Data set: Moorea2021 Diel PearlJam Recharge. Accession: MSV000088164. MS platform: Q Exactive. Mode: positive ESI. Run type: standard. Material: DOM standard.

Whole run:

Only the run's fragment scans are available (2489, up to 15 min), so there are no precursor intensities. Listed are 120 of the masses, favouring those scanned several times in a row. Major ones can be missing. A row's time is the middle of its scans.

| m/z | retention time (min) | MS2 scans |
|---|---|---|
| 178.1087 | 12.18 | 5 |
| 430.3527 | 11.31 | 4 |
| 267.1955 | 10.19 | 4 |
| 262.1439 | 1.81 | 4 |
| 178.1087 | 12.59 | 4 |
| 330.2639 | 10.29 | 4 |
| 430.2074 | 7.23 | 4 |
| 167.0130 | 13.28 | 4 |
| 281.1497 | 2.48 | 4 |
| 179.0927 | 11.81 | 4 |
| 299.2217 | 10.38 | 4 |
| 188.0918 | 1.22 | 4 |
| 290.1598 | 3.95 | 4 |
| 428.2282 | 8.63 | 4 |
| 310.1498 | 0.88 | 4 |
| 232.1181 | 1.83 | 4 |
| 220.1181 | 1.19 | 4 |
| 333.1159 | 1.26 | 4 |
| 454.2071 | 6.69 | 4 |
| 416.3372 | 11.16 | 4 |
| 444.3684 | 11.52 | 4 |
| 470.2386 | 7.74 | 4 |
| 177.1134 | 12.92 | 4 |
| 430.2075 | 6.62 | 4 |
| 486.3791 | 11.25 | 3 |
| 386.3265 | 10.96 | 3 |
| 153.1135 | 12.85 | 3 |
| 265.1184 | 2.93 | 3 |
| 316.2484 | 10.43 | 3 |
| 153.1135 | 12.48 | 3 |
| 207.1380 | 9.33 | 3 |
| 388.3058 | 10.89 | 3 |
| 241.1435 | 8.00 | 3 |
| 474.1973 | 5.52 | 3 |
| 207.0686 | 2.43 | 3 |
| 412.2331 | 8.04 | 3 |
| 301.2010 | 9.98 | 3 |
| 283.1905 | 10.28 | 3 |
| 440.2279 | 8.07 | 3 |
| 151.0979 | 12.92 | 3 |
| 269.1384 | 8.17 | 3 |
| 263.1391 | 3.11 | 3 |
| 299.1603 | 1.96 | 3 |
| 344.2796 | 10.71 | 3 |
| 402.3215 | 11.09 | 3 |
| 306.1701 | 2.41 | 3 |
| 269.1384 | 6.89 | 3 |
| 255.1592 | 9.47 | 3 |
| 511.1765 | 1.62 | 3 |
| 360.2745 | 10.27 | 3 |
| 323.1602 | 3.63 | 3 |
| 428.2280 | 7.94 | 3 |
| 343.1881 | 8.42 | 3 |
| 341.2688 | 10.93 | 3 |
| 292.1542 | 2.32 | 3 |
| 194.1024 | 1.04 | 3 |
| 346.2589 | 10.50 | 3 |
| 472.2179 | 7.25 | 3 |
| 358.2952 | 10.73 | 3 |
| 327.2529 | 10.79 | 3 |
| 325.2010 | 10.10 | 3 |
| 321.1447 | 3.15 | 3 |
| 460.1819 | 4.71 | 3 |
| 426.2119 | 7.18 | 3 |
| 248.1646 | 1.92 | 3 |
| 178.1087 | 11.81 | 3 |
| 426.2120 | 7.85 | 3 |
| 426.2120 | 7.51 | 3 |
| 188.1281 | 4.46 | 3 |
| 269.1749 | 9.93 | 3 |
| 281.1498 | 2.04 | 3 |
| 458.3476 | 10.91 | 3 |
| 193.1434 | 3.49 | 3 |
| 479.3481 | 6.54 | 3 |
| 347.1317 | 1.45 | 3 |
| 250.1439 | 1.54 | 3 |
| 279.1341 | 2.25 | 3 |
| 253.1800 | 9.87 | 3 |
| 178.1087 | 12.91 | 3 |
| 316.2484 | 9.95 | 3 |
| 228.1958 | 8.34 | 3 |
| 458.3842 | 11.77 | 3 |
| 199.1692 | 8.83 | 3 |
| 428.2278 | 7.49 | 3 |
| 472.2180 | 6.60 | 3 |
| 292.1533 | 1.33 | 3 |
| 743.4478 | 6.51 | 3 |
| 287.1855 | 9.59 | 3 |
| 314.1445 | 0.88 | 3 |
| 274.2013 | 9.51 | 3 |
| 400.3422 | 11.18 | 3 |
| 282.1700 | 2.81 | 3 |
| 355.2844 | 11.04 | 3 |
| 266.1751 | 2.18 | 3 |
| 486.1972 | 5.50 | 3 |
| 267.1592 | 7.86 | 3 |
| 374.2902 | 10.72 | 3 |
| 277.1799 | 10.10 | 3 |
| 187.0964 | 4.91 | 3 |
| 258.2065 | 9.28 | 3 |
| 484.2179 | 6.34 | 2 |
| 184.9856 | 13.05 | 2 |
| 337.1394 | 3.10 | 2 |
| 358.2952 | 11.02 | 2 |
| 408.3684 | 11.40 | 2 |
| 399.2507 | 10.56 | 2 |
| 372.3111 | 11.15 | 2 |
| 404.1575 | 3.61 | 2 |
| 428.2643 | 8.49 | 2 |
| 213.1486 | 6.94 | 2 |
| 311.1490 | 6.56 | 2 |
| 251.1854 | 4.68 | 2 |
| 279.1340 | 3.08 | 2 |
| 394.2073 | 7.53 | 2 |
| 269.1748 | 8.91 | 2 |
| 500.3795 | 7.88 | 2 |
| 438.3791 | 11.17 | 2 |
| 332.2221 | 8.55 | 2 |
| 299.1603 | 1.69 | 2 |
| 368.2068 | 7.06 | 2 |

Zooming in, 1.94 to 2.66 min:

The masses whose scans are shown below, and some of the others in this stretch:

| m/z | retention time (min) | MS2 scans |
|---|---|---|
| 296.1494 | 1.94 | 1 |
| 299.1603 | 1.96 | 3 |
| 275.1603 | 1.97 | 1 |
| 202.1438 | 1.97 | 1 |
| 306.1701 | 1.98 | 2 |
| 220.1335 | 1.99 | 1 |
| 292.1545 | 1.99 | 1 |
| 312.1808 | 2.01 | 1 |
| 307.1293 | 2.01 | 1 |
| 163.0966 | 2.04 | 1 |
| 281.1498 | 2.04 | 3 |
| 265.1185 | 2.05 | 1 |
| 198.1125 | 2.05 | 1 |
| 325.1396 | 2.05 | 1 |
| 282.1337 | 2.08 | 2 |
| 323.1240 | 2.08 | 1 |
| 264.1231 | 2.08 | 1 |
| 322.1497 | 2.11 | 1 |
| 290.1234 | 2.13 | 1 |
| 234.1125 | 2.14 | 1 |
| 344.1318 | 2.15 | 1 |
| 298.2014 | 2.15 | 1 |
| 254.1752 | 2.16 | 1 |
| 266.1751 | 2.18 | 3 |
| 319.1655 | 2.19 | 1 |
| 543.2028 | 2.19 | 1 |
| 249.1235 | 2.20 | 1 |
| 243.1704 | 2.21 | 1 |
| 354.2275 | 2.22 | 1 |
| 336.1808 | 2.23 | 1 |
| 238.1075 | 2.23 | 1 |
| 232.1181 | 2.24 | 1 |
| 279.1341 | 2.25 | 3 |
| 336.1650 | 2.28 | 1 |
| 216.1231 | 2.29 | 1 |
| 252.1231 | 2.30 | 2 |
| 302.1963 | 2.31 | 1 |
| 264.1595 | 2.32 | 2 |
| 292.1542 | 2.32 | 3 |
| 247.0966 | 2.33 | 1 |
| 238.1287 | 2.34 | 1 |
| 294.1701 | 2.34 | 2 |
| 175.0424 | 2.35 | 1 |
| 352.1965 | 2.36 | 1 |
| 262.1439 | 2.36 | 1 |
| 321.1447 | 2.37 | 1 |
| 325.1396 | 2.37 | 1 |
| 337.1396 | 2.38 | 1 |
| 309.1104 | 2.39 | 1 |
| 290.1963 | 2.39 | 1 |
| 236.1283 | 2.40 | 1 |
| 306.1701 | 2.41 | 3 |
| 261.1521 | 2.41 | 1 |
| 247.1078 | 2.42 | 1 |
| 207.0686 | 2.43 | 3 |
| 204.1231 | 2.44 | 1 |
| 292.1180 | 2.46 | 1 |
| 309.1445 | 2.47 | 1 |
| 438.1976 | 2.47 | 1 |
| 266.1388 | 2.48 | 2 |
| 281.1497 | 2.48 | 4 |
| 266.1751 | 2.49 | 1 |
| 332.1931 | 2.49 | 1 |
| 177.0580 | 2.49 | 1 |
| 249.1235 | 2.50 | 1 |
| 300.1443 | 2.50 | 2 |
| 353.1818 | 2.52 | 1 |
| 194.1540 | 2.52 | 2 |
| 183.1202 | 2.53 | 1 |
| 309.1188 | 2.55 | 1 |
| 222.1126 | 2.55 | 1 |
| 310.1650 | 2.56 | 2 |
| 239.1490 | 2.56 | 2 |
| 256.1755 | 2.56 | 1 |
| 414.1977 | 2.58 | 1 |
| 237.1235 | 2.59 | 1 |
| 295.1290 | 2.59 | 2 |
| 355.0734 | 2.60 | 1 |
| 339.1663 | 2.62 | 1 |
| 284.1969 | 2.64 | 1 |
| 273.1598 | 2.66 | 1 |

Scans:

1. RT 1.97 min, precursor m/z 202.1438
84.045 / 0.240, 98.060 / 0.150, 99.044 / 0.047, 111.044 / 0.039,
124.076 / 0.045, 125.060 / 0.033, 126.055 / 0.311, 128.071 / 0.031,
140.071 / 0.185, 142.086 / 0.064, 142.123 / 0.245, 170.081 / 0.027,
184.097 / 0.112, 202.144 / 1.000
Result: Ion C10H20NO3+, likely [M+H]+ of C10H19NO3; structure open.
Fragment ions:
202.144 = C10H20NO3+ (precursor)
142.123 = C8H16NO+ loss of C2H4O2
142.086 = C7H12NO2+ loss of C3H8O
140.071 = C7H10NO2+
128.071 = C6H10NO2+ loss of C4H10O
125.060 = C7H9O2+
124.076 = C7H10NO+
111.044 = C6H7O2+
99.044 = C5H7O2+
98.060 = C5H8NO+
84.045 = C4H6NO+
Chance of each structure for C10H19NO3 [M+H]+:
8-acetamidooctanoic acid, CC(=O)NCCCCCCCC(=O)O (in silico), p=12%
not listed, p=88%

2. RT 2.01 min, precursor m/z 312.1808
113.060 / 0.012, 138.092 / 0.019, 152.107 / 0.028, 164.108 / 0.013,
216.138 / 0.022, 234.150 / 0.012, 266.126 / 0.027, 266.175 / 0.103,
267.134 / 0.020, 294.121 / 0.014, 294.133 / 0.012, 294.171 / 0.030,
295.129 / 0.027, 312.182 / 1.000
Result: Tentative composition C16H26NO5+.
Fragment ions:
312.182 = C16H26NO5+ (precursor)
294.171 = C16H24NO4+ loss of H2O
266.175 = C15H24NO3+ loss of CH2O2
234.150 = C14H20NO2+ loss of C2H6O3
216.138 = C14H18NO+
164.108 = C10H14NO+
152.107 = C9H14NO+
138.092 = C8H12NO+
113.060 = C6H9O2+

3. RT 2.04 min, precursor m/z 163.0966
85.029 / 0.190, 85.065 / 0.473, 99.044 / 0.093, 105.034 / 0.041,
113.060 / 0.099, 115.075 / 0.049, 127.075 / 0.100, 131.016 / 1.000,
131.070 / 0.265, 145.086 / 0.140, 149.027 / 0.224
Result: Ion C7H15O4+, likely [M+H]+ of C7H14O4; structure open. Some main peaks are unassigned, so the spectrum may be mixed.

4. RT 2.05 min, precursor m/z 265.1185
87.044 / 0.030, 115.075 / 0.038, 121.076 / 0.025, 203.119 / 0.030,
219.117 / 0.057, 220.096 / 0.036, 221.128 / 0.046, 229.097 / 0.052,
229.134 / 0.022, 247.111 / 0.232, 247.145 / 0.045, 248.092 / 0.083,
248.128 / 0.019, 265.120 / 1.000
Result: Losses from the precursor: NH3 to 248.092, 2 H2O to 229.097, CO2 to 221.128, CH3NO to 220.096. By mass alone: 121.076 C7H9N2+, 115.075 C6H11O2+, 87.044 C4H7O2+.

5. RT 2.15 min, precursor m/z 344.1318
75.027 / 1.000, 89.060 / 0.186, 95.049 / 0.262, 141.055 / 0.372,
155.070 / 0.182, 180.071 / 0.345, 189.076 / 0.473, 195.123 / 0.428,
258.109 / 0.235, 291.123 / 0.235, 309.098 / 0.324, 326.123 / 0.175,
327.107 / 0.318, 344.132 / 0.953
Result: Ion C13H23NNaO8+, likely [M+Na]+ of C13H23NO8; structure open. Class: Organooxygen compounds. This ion alone may not settle the call.
Fragment ions:
344.132 = C13H23NNaO8+ (precursor)
195.123 = C8H19O5+
189.076 = C8H13O5+
155.070 = C8H11O3+
141.055 = C7H9O3+
95.049 = C6H7O+
89.060 = C4H9O2+

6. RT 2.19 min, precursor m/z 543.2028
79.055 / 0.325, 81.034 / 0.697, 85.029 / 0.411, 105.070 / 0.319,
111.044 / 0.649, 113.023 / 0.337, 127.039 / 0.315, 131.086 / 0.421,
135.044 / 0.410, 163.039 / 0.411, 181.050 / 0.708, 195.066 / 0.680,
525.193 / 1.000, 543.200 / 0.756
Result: Losses from the precursor: H2O to 525.193. By mass alone: 131.086 C10H11+, 127.039 C6H7O3+, 113.023 C5H5O3+, 111.044 C6H7O2+, 105.070 C8H9+, 85.029 C4H5O2+, 81.034 C5H5O+, 79.055 C6H7+. Formula candidates: C33H27N4O4+, score 0.19.

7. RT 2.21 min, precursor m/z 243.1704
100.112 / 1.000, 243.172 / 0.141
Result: Tentative composition C12H23N2O3+. This scan alone may not settle the call.
Fragment ions:
243.172 = C12H23N2O3+ (precursor)
100.112 = C6H14N+

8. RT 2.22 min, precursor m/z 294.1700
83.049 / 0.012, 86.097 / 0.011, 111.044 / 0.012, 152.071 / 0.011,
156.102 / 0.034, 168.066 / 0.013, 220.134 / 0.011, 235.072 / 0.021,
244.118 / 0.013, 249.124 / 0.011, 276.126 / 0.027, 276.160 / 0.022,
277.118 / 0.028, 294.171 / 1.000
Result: Tentative composition C16H24NO4+.
Fragment ions:
294.171 = C16H24NO4+ (precursor)
276.160 = C16H22NO3+ loss of H2O
220.134 = C13H18NO2+ loss of C3H6O2
168.066 = C8H10NO3+
156.102 = C8H14NO2+
152.071 = C8H10NO2+
111.044 = C6H7O2+
86.097 = C5H12N+
83.049 = C5H7O+

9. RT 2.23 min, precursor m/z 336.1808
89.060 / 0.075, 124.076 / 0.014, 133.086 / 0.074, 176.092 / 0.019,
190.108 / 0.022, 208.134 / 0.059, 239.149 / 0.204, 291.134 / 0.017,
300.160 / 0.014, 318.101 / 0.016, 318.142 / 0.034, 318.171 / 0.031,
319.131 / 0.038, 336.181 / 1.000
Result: Tentative composition C18H26NO5+. This spectrum alone may not be enough to confirm it.

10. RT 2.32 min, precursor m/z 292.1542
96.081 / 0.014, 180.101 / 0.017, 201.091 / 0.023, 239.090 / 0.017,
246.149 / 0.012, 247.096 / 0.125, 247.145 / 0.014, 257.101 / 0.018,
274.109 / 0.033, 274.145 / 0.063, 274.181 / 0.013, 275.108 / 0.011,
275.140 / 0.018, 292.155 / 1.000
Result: Ion C16H22NO4+, likely [M+H]+ of C16H21NO4; structure open.
Fragment ions:
292.155 = C16H22NO4+ (precursor)
274.145 = C16H20NO3+ loss of H2O
247.096 = C14H15O4+ loss of C2H7N
246.149 = C15H20NO2+ loss of CH2O2
201.091 = C13H13O2+ loss of C3H9NO2
180.101 = C10H14NO2+
96.081 = C6H10N+

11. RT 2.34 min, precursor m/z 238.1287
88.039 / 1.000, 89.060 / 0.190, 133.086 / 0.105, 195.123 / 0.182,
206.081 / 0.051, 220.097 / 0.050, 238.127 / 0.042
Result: Likely 2-[2-[2-(2-hydroxyethoxy)ethoxy]ethoxy]ethyl carbamate, NC(=O)OCCOCCOCCOCCO (C9H19NO6, [M+H]+). Class: Carboxylic acids and derivatives.
Fragment ions:
238.127 = C9H20NO6+ (precursor)
195.123 = C8H19O5+ loss of HNCO
133.086 = C6H13O3+
89.060 = C4H9O2+
88.039 = C3H6NO2+
Chance of each structure for C9H19NO6 [M+H]+:
2-[2-[2-(2-hydroxyethoxy)ethoxy]ethoxy]ethyl carbamate, NC(=O)OCCOCCOCCOCCO, p=73%
not listed, p=27%

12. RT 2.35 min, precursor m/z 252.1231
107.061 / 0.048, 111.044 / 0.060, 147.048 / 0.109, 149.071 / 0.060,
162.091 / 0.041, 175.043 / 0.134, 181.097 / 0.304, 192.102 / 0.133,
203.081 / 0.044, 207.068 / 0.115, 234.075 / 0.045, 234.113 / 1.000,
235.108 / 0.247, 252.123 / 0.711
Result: Ion C13H18NO4+, likely [M+H]+ of C13H17NO4; structure open. This scan alone may not settle the call.
Fragment ions:
252.123 = C13H18NO4+ (precursor)
234.113 = C13H16NO3+ loss of H2O
192.102 = C11H14NO2+ loss of C2H4O2
162.091 = C10H12NO+ loss of C3H6O3
111.044 = C6H7O2+

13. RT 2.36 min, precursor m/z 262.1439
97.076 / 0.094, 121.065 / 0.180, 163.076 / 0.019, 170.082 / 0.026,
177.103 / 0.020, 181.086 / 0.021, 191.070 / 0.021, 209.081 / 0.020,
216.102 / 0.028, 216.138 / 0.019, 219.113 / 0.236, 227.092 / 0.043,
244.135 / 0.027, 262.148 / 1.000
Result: Losses from the precursor: C2H6O to 216.102. By mass alone: 170.082 C8H12NO3+, 121.065 C8H9O+, 97.076 C5H9N2+.

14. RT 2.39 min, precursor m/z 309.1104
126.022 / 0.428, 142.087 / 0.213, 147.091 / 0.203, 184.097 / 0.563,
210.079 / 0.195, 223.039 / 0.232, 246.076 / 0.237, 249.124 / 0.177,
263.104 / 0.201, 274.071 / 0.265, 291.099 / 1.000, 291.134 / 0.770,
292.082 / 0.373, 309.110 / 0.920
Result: Likely metal adduct ion.

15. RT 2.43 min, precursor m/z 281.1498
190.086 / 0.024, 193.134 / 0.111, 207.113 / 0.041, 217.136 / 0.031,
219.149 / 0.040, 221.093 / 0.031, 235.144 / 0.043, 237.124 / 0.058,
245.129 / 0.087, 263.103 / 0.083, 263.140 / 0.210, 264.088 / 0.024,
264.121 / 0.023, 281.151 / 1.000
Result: The ion is C14H21N2O4+.
Fragment ions:
281.151 = C14H21N2O4+ (precursor)
263.140 = C14H19N2O3+ loss of H2O
245.129 = C14H17N2O2+ loss of 2 H2O
237.124 = C12H17N2O3+ loss of C2H4O
235.144 = C13H19N2O2+ loss of CH2O2
219.149 = C13H19N2O+ loss of CH2O3
207.113 = C11H15N2O2+ loss of C3H6O2
193.134 = C11H17N2O+ loss of C3H4O3
190.086 = C11H12NO2+ loss of C3H9NO2

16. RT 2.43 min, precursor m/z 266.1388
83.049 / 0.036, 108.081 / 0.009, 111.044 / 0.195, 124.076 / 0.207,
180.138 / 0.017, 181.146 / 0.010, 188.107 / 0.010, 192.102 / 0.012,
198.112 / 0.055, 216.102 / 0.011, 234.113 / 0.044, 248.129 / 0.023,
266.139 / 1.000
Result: The ion is C14H20NO4+.
Fragment ions:
266.139 = C14H20NO4+ (precursor)
248.129 = C14H18NO3+ loss of H2O
234.113 = C13H16NO3+ loss of CH4O
216.102 = C13H14NO2+
198.112 = C10H16NO3+ loss of C4H4O
192.102 = C11H14NO2+ loss of C3H6O2
188.107 = C12H14NO+ loss of C2H6O3
180.138 = C11H18NO+ loss of C3H2O3
124.076 = C7H10NO+
111.044 = C6H7O2+
108.081 = C7H10N+
83.049 = C5H7O+

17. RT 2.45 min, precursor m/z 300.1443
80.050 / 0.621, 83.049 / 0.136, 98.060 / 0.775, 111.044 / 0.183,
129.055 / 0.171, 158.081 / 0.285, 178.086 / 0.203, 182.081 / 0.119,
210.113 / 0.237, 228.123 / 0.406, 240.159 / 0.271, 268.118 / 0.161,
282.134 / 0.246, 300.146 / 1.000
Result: The ion is C14H22NO6+.
Fragment ions:
300.146 = C14H22NO6+ (precursor)
282.134 = C14H20NO5+ loss of H2O
268.118 = C13H18NO5+ loss of CH4O
228.123 = C11H18NO4+ loss of C3H4O2
210.113 = C11H16NO3+ loss of C3H6O3
182.081 = C9H12NO3+
178.086 = C10H12NO2+
158.081 = C7H12NO3+
129.055 = C6H9O3+
111.044 = C6H7O2+
98.060 = C5H8NO+
83.049 = C5H7O+
80.050 = C5H6N+

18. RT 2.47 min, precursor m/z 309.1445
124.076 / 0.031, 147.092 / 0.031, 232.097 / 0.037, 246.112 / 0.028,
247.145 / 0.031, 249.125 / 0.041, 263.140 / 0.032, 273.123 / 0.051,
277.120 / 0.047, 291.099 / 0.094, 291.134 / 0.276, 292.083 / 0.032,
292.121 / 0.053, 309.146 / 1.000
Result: The ion is C15H21N2O5+.
Fragment ions:
309.146 = C15H21N2O5+ (precursor)
291.134 = C15H19N2O4+ loss of H2O
273.123 = C15H17N2O3+ loss of 2 H2O
263.140 = C14H19N2O3+ loss of CH2O2
247.145 = C14H19N2O2+ loss of CH2O3
246.112 = C14H16NO3+ loss of CH5NO2
232.097 = C13H14NO3+ loss of C2H7NO2
147.092 = C9H11N2+
124.076 = C7H10NO+

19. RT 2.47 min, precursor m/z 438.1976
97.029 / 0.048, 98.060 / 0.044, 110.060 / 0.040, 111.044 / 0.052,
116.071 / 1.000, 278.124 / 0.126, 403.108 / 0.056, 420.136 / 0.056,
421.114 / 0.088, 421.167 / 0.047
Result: Formula candidates: C18H32NO11+, score 0.87. Assuming C18H32NO11+: assigned ions: 278.124 C11H20NO7+, 116.071 C5H10NO2+, 111.044 C6H7O2+, 110.060 C6H8NO+, 98.060 C5H8NO+, 97.029 C5H5O2+.

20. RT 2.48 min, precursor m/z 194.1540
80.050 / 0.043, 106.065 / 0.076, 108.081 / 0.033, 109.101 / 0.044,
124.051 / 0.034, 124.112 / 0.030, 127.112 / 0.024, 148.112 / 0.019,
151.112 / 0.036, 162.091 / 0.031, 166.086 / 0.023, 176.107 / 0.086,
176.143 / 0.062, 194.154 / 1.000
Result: Ion C12H20NO+, likely [M+H]+ of C12H19NO; structure open.
Fragment ions:
194.154 = C12H20NO+ (precursor)
176.143 = C12H18N+ loss of H2O
151.112 = C10H15O+ loss of C2H5N
148.112 = C10H14N+ loss of C2H6O
127.112 = C8H15O+ loss of C4H5N
124.112 = C8H14N+ loss of C4H6O
109.101 = C8H13+ loss of C4H7NO
108.081 = C7H10N+ loss of C5H10O
106.065 = C7H8N+ loss of C5H12O
80.050 = C5H6N+

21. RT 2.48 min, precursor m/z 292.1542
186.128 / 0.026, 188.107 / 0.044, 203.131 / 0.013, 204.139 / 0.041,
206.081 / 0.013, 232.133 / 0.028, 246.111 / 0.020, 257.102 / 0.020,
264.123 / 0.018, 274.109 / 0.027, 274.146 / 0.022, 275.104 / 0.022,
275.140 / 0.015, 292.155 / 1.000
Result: The ion is C16H22NO4+.
Fragment ions:
292.155 = C16H22NO4+ (precursor)
264.123 = C14H18NO4+ loss of C2H4
232.133 = C14H18NO2+ loss of C2H4O2
206.081 = C11H12NO3+ loss of C5H10O
204.139 = C13H18NO+ loss of C3H4O3
203.131 = C13H17NO+•
188.107 = C12H14NO+
186.128 = C13H16N+

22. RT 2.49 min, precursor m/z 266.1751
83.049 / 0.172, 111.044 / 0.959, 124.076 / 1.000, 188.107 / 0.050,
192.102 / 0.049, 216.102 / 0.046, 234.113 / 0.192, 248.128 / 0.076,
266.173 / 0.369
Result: The ion is C15H24NO3+.
Fragment ions:
266.173 = C15H24NO3+ (precursor)
192.102 = C11H14NO2+ loss of C4H10O
188.107 = C12H14NO+
124.076 = C7H10NO+
111.044 = C6H7O2+
83.049 = C5H7O+

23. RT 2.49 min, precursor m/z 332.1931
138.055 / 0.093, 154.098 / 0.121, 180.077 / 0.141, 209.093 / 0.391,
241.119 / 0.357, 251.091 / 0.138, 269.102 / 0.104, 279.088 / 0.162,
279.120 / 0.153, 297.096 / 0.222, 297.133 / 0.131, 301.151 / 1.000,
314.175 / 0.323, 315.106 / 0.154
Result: Losses from the precursor: CH5N to 301.151. By mass alone: 154.098 C7H12N3O+, 138.055 C7H8NO2+.

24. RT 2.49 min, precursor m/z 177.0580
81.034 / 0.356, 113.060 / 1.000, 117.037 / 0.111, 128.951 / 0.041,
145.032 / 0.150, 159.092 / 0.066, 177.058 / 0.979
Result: Tentative composition C7H13O3S+. This ion alone may not settle the call.
Fragment ions:
177.058 = C7H13O3S+ (precursor)
145.032 = C6H9O2S+ loss of CH4O
117.037 = C5H9OS+ loss of C2H4O2
113.060 = C6H9O2+ loss of CH4OS
81.034 = C5H5O+

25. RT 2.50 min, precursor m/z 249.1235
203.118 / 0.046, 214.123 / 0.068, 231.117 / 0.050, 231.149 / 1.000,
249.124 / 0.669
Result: Tentative composition C13H17N2O3+. This ion alone may not settle the call. Some main peaks are unassigned, so the spectrum may be mixed.

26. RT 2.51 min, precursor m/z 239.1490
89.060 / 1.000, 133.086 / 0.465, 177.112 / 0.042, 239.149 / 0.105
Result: The ion is C10H23O6+.
Fragment ions:
239.149 = C10H23O6+ (precursor)
177.112 = C8H17O4+ loss of C2H6O2
133.086 = C6H13O3+
89.060 = C4H9O2+

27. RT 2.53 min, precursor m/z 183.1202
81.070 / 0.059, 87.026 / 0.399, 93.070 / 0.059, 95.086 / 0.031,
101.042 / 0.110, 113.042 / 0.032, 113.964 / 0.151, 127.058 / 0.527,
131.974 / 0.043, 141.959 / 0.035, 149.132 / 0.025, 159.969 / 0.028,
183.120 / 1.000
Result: Tentative composition C11H19S+.
Fragment ions:
183.120 = C11H19S+ (precursor)
149.132 = C11H17+ loss of H2S
127.058 = C7H11S+ loss of C4H8
113.042 = C6H9S+ loss of C5H10
101.042 = C5H9S+ loss of C6H10
95.086 = C7H11+ loss of C4H8S
93.070 = C7H9+ loss of C4H10S
87.026 = C4H7S+ loss of C7H12
81.070 = C6H9+

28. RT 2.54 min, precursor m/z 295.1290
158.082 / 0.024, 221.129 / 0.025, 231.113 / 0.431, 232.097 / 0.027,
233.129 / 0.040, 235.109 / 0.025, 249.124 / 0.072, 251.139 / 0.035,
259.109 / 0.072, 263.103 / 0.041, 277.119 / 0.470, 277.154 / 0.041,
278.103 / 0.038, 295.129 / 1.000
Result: The ion is C14H19N2O5+.
Fragment ions:
295.129 = C14H19N2O5+ (precursor)
278.103 = C14H16NO5+ loss of NH3
277.119 = C14H17N2O4+ loss of H2O
263.103 = C13H15N2O4+ loss of CH4O
259.109 = C14H15N2O3+ loss of 2 H2O
251.139 = C13H19N2O3+ loss of CO2
249.124 = C13H17N2O3+ loss of CH2O2
233.129 = C13H17N2O2+ loss of CH2O3
232.097 = C13H14NO3+ loss of CH5NO2
231.113 = C13H15N2O2+ loss of CH2O2 + H2O
221.129 = C12H17N2O2+ loss of C2H2O3
158.082 = C7H12NO3+

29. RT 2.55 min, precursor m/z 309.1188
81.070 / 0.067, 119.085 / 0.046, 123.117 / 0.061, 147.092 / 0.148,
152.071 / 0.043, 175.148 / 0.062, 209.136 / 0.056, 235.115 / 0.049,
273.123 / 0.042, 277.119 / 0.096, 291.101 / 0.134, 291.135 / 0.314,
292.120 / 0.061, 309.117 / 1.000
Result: By mass alone: 152.071 C8H10NO2+, 147.092 C9H11N2+, 81.070 C6H9+.

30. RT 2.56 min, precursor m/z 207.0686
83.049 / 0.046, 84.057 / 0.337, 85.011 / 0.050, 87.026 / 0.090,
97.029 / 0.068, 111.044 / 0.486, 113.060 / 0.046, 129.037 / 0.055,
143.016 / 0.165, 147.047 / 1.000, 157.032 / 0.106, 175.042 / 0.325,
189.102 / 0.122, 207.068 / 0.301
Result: Ion C8H15O4S+, likely [M+H]+ of C8H14O4S; structure open.
Fragment ions:
207.068 = C8H15O4S+ (precursor)
175.042 = C7H11O3S+ loss of CH4O
157.032 = C7H9O2S+
147.047 = C6H11O2S+ loss of C2H4O2
143.016 = C6H7O2S+
129.037 = C6H9OS+ loss of C2H6O3
113.060 = C6H9O2+ loss of C2H6O2S
111.044 = C6H7O2+
97.029 = C5H5O2+
87.026 = C4H7S+
85.011 = C4H5S+
83.049 = C5H7O+

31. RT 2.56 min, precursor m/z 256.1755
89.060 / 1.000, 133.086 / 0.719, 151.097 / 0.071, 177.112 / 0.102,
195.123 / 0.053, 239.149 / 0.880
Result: pentaethylene glycol, OCCOCCOCCOCCOCCO; C10H22O6, [M+NH4]+. No standard was run.
Fragment ions:
239.149 = C10H23O6+ loss of NH3
195.123 = C8H19O5+ loss of C2H7NO
177.112 = C8H17O4+
151.097 = C6H15O4+
133.086 = C6H13O3+
89.060 = C4H9O2+
Chance of each structure for C10H22O6 [M+NH4]+:
pentaethylene glycol, OCCOCCOCCOCCOCCO, p=91%
not listed, p=9%

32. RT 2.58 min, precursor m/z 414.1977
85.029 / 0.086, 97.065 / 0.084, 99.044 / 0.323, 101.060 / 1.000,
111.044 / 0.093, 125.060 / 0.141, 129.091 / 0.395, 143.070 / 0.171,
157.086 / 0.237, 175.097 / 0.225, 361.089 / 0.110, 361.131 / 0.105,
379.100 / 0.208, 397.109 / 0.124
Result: Tentative composition C16H32NO11+.
Fragment ions:
175.097 = C8H15O4+
157.086 = C8H13O3+
143.070 = C7H11O3+
129.091 = C7H13O2+
125.060 = C7H9O2+
111.044 = C6H7O2+
101.060 = C5H9O2+
99.044 = C5H7O2+
97.065 = C6H9O+
85.029 = C4H5O2+

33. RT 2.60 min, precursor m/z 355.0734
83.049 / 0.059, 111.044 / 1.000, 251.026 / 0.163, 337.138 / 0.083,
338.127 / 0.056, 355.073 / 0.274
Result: By mass alone: 111.044 C6H7O2+, 83.049 C5H7O+. Formula candidates: C19H16O5P+, score 0.48.

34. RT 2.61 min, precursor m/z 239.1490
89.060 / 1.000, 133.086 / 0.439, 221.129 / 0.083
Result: Appears at about the same time as scan 31, and together they fit one molecule, C10H22O6, as [M+NH4]+ there and [M+H]+ here. [M+H]+ of C10H22O6; best candidate, uncertain: pentaethylene glycol, OCCOCCOCCOCCOCCO.
Fragment ions:
133.086 = C6H13O3+
89.060 = C4H9O2+
Chance of each structure for C10H22O6 [M+H]+:
pentaethylene glycol, OCCOCCOCCOCCOCCO, p=69%
not listed, p=31%

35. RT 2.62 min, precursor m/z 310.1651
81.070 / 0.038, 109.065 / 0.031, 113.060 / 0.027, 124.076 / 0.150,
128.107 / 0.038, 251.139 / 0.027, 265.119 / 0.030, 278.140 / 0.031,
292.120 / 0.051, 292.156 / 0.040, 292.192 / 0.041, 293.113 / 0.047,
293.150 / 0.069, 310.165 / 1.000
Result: The ion is C16H24NO5+. This ion alone may not settle the call.
Fragment ions:
310.165 = C16H24NO5+ (precursor)
128.107 = C7H14NO+
124.076 = C7H10NO+
113.060 = C6H9O2+
109.065 = C7H9O+
81.070 = C6H9+

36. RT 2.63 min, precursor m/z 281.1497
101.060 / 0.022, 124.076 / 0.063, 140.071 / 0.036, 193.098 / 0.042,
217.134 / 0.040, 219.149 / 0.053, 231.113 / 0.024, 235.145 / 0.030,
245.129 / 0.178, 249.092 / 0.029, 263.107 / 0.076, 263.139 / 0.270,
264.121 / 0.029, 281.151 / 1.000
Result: The ion is C14H21N2O4+.
Fragment ions:
281.151 = C14H21N2O4+ (precursor)
263.139 = C14H19N2O3+ loss of H2O
245.129 = C14H17N2O2+ loss of 2 H2O
235.145 = C13H19N2O2+ loss of CH2O2
231.113 = C13H15N2O2+
219.149 = C13H19N2O+ loss of CH2O3
217.134 = C13H17N2O+ loss of CH2O2 + H2O
193.098 = C10H13N2O2+ loss of C4H8O2
140.071 = C7H10NO2+
124.076 = C7H10NO+
101.060 = C5H9O2+

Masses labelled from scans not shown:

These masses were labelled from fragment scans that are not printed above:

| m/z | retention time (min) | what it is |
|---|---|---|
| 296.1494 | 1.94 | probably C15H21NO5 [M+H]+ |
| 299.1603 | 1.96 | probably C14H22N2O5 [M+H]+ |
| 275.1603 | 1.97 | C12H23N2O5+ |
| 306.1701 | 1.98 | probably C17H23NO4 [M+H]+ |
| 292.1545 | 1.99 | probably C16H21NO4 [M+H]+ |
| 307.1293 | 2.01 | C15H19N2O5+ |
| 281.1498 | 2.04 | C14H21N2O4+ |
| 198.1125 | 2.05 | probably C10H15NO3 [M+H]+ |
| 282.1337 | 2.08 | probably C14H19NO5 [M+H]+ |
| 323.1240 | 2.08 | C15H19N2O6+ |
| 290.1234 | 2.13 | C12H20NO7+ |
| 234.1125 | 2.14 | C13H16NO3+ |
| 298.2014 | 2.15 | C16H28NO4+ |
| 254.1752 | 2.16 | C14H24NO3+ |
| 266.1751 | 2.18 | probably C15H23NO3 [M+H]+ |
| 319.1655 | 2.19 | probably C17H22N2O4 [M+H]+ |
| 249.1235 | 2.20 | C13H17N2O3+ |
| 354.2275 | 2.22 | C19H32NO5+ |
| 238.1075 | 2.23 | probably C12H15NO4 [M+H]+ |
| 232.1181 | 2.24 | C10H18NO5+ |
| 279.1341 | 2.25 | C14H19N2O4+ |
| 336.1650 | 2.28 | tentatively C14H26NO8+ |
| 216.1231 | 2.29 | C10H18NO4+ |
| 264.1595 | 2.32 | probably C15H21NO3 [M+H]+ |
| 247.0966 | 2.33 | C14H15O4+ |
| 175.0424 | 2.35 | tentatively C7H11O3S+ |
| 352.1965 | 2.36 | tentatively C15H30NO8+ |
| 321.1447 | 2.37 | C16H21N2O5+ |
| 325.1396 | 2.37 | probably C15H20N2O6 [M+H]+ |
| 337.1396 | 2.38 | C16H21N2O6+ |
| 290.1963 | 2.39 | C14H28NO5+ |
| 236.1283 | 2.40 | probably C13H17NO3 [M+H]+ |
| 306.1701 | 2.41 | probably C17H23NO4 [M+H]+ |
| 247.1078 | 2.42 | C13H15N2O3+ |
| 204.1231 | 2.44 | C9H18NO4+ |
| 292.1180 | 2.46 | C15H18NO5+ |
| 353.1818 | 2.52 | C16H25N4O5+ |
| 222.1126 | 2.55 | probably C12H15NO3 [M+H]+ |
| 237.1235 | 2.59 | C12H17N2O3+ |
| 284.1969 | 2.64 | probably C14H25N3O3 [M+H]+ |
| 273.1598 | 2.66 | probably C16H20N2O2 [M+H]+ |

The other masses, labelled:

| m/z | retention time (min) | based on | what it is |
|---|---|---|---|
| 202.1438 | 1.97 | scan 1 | probably C10H19NO3 [M+H]+ |
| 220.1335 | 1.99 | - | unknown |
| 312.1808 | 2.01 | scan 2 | tentatively C16H26NO5+ |
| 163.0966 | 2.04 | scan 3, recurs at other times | probably C7H14O4 [M+H]+ (the spectrum may be mixed) (perhaps background, or a peak's tail) |
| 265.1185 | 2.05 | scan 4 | unknown |
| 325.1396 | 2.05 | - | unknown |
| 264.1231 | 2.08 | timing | probably [M+H-H2O]+ of the molecule that gives 282.1337 (C14H19NO5) |
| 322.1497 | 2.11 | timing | probably [M+H]+ of the molecule that gives 344.1318 (C13H23NO8) |
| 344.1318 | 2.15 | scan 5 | probably C13H23NO8 [M+Na]+ |
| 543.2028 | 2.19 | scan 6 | unknown |
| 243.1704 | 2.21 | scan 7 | tentatively C12H23N2O3+ |
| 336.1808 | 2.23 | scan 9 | tentatively C18H26NO5+ |
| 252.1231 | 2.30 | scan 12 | probably C13H17NO4 [M+H]+ |
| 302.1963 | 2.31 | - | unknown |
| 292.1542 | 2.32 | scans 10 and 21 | probably C16H21NO4 [M+H]+ |
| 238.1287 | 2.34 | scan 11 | likely 2-[2-[2-(2-hydroxyethoxy)ethoxy]ethoxy]ethyl carbamate, C9H19NO6 [M+H]+, usually a lab contaminant |
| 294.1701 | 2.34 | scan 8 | tentatively C16H24NO4+ |
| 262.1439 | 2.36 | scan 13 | unknown |
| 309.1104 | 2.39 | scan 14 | probably a metal adduct ion |
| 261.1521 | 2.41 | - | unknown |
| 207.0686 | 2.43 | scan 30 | probably C8H14O4S [M+H]+ |
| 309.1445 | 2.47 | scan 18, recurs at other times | C15H21N2O5+ (perhaps background, or a peak's tail) |
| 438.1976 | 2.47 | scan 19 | unknown |
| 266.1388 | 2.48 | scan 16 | C14H20NO4+ |
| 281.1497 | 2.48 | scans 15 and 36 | C14H21N2O4+ |
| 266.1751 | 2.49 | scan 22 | C15H24NO3+ |
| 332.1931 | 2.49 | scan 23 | unknown |
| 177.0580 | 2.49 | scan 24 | tentatively C7H13O3S+ |
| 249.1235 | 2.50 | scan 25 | tentatively C13H17N2O3+ (the spectrum may be mixed) |
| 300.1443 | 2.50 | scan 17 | C14H22NO6+ |
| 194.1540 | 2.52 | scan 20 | probably C12H19NO [M+H]+ |
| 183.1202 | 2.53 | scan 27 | tentatively C11H19S+ |
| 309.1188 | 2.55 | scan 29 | unknown |
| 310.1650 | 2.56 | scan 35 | probably C16H24NO5+ |
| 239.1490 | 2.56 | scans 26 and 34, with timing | probably [M+H]+ of the molecule that gives 256.1755 (pentaethylene glycol), usually a lab contaminant |
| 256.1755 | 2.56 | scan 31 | pentaethylene glycol, C10H22O6 [M+NH4]+, usually a lab contaminant |
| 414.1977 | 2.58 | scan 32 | tentatively C16H32NO11+ |
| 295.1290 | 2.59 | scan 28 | C14H19N2O5+ |
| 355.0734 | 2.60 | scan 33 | unknown |
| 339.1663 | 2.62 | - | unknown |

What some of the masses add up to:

- At 2.08 min, 2 masses probably come from one molecule, C14H19NO5: 282.1337 [M+H]+ and 264.1231 [M+H-H2O]+.
- At 2.15 min, 2 masses probably come from one molecule, C13H23NO8: 344.1318 [M+Na]+ and 322.1497 [M+H]+.
- At 2.56 min, 2 masses probably come from one molecule, pentaethylene glycol (C10H22O6), usually a lab contaminant: 256.1755 [M+NH4]+ and 239.1490 [M+H]+.